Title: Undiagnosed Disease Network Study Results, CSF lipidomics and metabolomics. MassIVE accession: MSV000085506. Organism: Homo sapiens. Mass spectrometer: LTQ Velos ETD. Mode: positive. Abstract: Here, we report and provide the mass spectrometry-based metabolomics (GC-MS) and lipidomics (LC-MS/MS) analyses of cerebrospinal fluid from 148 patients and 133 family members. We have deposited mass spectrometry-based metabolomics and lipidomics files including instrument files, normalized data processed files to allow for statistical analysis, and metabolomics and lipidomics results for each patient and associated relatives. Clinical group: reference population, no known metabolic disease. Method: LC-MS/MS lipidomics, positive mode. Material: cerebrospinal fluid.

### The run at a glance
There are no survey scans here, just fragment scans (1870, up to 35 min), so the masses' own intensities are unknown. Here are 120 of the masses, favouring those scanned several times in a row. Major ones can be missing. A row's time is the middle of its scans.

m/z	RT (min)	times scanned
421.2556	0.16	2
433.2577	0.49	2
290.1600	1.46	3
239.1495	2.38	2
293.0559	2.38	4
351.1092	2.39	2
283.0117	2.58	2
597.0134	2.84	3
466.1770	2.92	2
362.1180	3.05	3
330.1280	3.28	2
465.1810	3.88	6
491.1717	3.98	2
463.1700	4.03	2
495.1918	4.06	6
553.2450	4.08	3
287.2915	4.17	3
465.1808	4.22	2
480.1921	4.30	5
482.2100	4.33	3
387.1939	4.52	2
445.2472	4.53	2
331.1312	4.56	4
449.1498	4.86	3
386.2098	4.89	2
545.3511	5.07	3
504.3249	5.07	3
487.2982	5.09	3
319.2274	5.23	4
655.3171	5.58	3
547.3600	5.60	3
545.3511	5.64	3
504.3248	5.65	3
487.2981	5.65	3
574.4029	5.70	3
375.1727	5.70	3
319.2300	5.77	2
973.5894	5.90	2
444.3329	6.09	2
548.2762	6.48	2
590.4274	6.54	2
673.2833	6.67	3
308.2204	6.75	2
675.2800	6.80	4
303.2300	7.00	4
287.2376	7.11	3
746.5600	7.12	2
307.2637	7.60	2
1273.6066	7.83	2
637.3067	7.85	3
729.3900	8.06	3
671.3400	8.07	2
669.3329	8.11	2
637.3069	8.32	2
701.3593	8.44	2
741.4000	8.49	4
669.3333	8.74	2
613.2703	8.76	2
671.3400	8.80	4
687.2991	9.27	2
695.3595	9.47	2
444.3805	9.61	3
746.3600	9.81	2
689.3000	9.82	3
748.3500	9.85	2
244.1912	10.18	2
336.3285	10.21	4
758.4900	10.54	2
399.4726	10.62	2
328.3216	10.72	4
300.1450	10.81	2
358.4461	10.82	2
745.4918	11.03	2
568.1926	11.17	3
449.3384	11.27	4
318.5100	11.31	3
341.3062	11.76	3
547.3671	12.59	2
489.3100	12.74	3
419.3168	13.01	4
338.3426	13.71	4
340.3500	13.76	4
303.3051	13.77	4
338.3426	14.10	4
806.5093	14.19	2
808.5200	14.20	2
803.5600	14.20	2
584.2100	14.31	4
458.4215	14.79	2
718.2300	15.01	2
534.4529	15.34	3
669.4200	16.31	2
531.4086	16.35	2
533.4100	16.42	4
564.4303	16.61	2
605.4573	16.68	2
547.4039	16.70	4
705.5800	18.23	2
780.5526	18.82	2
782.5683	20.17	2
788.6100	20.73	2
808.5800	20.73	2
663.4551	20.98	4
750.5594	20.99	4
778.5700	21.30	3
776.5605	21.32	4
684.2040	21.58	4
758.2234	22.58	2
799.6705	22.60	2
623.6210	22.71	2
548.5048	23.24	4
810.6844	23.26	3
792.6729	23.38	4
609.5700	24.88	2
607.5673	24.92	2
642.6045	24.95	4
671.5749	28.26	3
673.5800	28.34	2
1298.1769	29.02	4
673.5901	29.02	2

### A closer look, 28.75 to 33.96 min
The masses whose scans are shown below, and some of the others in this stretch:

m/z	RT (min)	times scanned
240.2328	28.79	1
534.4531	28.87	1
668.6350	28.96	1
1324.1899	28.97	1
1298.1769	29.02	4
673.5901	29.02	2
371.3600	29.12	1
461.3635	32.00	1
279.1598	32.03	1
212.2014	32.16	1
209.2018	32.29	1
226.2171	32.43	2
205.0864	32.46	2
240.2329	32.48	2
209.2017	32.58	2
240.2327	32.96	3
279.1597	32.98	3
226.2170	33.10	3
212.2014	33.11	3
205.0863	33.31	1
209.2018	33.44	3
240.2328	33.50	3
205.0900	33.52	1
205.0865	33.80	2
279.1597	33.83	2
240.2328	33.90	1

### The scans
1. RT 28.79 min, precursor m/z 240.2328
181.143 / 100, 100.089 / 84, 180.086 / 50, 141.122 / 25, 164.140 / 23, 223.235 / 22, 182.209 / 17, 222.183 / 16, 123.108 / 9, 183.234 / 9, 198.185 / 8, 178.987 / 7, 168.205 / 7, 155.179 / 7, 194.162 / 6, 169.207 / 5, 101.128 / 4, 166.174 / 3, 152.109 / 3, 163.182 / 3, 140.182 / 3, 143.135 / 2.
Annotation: Low-mass fragments fit 155.179 C11H23+.

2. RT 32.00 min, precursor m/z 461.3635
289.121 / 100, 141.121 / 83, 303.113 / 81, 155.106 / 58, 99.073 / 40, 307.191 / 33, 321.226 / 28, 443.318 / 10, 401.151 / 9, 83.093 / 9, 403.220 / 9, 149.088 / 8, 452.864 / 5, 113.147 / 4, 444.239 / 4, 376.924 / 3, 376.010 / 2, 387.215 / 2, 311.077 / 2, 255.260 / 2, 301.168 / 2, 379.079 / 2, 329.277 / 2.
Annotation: Ion formula probably C29H49O4+. Much of the strong signal is not assigned to this ion.

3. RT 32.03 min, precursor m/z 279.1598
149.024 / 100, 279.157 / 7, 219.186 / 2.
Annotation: C16H23O4+; most likely C16H22O4 as [M+H]+. No structure assigned. Confidence 0.74. Class: Benzene and substituted derivatives.
Peak assignments:
- 149.024 C8H5O3+ (loss of C8H18O)
- 279.157 precursor

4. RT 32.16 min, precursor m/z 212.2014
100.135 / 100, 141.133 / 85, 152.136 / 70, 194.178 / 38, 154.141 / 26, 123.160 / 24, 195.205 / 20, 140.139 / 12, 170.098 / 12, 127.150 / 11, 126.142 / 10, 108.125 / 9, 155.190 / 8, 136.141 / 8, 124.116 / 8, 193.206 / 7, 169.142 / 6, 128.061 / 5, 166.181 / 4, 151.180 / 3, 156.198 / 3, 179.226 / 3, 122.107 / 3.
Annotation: Ion formula probably C13H26NO+.

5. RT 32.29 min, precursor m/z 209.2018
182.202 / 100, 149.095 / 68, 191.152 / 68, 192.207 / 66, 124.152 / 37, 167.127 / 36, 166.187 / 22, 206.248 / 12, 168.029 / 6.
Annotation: Ion formula probably C13H25N2+. A better scan would help confirm this.

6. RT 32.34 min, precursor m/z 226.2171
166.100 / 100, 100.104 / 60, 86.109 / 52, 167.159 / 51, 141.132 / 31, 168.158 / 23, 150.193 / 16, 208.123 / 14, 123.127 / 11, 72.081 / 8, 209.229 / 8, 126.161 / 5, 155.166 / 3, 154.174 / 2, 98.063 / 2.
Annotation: Ion formula probably C14H28NO+. A better scan would help confirm this.

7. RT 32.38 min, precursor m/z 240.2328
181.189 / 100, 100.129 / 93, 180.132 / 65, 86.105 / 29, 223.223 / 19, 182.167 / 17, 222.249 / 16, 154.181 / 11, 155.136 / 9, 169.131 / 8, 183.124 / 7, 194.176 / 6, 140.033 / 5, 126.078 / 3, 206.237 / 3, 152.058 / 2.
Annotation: Ion formula probably C15H30NO+. A better scan would help confirm this.

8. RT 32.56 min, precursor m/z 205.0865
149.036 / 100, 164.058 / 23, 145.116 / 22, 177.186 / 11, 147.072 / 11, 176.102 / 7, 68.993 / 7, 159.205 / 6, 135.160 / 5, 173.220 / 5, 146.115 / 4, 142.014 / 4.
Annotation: Ion formula probably C12H13O3+. A better scan would help confirm this. Much of the strong signal is not assigned to this ion.

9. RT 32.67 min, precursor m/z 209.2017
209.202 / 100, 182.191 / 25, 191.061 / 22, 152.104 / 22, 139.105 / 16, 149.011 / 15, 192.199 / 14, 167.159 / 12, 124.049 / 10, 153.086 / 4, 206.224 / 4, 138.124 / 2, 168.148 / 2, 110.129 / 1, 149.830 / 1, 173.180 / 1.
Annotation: Reads as siloxane background ion. A better scan would help confirm this. Confidence 0.93.

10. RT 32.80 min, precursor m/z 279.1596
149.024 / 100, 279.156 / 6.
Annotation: Tentatively Dibutyl phthalate, CCCCOC(=O)c1ccccc1C(=O)OCCCC or a related isomer (C16H22O4, [M+H]+). Confidence 0.52. Class: Benzene and substituted derivatives.
Peak assignments:
- 149.024 C8H5O3+ (loss of C8H18O)
- 279.156 precursor

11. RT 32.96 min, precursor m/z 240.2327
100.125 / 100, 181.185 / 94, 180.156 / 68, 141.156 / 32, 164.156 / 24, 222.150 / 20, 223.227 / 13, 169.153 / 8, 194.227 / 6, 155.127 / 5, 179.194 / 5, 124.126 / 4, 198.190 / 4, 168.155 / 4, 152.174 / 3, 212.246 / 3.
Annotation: Ion formula probably C15H30NO+. A better scan would help confirm this.

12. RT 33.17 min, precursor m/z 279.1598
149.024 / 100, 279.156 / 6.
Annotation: C16H23O4+; most likely C16H22O4 as [M+H]+. No structure assigned. Confidence 0.83. Class: Benzene and substituted derivatives.
Chance of each structure for C16H22O4 [M+H]+:
- Dibutyl phthalate, CCCCOC(=O)c1ccccc1C(=O)OCCCC 34%
- Diisobutyl phthalate, CC(C)COC(=O)c1ccccc1C(=O)OCC(C)C 7%
- Octyl hydrogen phthalate, CCCCCCCCOC(=O)c1ccccc1C(=O)O 6%
- not listed 53%
Peak assignments:
- 149.024 C8H5O3+ (loss of C8H18O)

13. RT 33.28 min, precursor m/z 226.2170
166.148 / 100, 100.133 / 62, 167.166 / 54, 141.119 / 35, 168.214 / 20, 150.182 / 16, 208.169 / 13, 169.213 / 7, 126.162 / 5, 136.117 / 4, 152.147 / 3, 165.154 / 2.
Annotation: Ion formula probably C14H28NO+. A better scan would help confirm this.

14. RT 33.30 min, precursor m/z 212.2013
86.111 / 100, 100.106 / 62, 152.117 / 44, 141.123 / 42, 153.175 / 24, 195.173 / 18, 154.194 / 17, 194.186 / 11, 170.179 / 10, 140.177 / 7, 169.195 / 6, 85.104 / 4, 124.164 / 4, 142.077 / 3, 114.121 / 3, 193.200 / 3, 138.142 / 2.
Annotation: Ion formula probably C13H26NO+. Much of the strong signal is not assigned to this ion.

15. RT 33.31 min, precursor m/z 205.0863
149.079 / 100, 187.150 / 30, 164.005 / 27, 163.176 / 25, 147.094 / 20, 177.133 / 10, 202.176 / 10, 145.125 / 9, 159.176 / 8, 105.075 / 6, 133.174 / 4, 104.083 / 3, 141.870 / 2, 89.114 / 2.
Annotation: Ion formula probably C12H13O3+. A better scan would help confirm this. Much of the strong signal is not assigned to this ion.

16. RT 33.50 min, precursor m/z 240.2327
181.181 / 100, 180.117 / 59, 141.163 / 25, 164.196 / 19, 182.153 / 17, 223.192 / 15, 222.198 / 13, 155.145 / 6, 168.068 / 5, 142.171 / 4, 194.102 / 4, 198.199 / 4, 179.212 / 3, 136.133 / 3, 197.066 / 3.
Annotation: Ion formula probably C15H30NO+. A better scan would help confirm this.

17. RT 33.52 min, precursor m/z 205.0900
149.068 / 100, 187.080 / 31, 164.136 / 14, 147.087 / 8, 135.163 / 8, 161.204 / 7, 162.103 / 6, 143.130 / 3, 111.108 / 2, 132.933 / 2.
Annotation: Mass differences fit H2O to 187.080.

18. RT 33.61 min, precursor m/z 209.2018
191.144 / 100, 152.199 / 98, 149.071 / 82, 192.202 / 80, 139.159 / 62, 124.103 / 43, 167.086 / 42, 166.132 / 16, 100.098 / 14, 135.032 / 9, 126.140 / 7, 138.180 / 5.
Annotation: Ion formula probably C13H25N2+. A better scan would help confirm this.

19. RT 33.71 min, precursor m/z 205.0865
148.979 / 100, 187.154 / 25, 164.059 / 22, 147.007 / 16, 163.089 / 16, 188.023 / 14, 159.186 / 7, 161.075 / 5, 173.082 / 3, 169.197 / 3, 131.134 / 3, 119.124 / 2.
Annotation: Ion formula probably C12H13O3+. A better scan would help confirm this. Much of the strong signal is not assigned to this ion.

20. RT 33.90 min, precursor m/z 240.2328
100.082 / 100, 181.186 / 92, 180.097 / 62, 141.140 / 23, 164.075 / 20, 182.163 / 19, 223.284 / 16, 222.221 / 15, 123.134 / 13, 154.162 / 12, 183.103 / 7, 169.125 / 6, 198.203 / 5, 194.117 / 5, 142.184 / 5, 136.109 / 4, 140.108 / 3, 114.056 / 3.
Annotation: Ion formula probably C15H30NO+.

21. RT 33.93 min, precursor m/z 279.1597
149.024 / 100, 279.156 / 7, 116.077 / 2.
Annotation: C16H23O4+; most likely C16H22O4 as [M+H]+. No structure assigned. Confidence 0.83. Class: Benzene and substituted derivatives.
Chance of each structure for C16H22O4 [M+H]+:
- Dibutyl phthalate, CCCCOC(=O)c1ccccc1C(=O)OCCCC 34%
- Diisobutyl phthalate, CC(C)COC(=O)c1ccccc1C(=O)OCC(C)C 6%
- Octyl hydrogen phthalate, CCCCCCCCOC(=O)c1ccccc1C(=O)O 6%
- not listed 54%
Peak assignments:
- 149.024 C8H5O3+ (loss of C8H18O)

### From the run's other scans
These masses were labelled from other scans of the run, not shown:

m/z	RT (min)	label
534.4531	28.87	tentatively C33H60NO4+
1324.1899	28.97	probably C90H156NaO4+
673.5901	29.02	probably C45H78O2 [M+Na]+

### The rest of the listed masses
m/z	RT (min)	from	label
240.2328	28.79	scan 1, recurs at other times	no label (perhaps background, or a peak's tail)
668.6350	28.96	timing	probably [M+NH4]+ of the molecule that gives 673.5901 (C45H78O2)
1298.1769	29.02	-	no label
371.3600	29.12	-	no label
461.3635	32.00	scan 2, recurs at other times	tentatively C29H49O4+ (the spectrum may be mixed) (perhaps background, or a peak's tail)
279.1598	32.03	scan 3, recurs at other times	probably C16H22O4 [M+H]+ (perhaps background, or a peak's tail)
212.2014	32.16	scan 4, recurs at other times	tentatively C13H26NO+ (perhaps background, or a peak's tail)
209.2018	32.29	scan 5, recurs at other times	tentatively C13H25N2+ (perhaps background, or a peak's tail)
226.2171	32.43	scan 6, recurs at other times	tentatively C14H28NO+ (perhaps background, or a peak's tail)
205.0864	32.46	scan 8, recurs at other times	tentatively C12H13O3+ (the spectrum may be mixed) (perhaps background, or a peak's tail)
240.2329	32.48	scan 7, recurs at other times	tentatively C15H30NO+ (perhaps background, or a peak's tail)
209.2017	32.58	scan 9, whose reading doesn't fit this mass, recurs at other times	no label (perhaps background, or a peak's tail)
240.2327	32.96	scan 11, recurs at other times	tentatively C15H30NO+ (perhaps background, or a peak's tail)
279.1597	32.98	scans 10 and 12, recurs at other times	tentatively Dibutyl phthalate or an isomer, C16H22O4 [M+H]+, usually a lab contaminant (perhaps background, or a peak's tail)
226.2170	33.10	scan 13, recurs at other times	tentatively C14H28NO+ (perhaps background, or a peak's tail)
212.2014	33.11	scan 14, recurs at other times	tentatively C13H26NO+ (the spectrum may be mixed) (perhaps background, or a peak's tail)
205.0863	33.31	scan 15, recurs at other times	tentatively C12H13O3+ (the spectrum may be mixed) (perhaps background, or a peak's tail)
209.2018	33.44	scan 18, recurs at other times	tentatively C13H25N2+ (perhaps background, or a peak's tail)
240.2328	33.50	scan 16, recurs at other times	tentatively C15H30NO+ (perhaps background, or a peak's tail)
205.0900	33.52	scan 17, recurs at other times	no label (perhaps background, or a peak's tail)
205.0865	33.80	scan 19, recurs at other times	tentatively C12H13O3+ (the spectrum may be mixed) (perhaps background, or a peak's tail)
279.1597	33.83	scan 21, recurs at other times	probably C16H22O4 [M+H]+ (perhaps background, or a peak's tail)
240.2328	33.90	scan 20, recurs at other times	tentatively C15H30NO+ (perhaps background, or a peak's tail)

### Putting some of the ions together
- At 29.02 min, 2 masses probably come from one molecule, C45H78O2: 673.5901 [M+Na]+ and 668.6350 [M+NH4]+.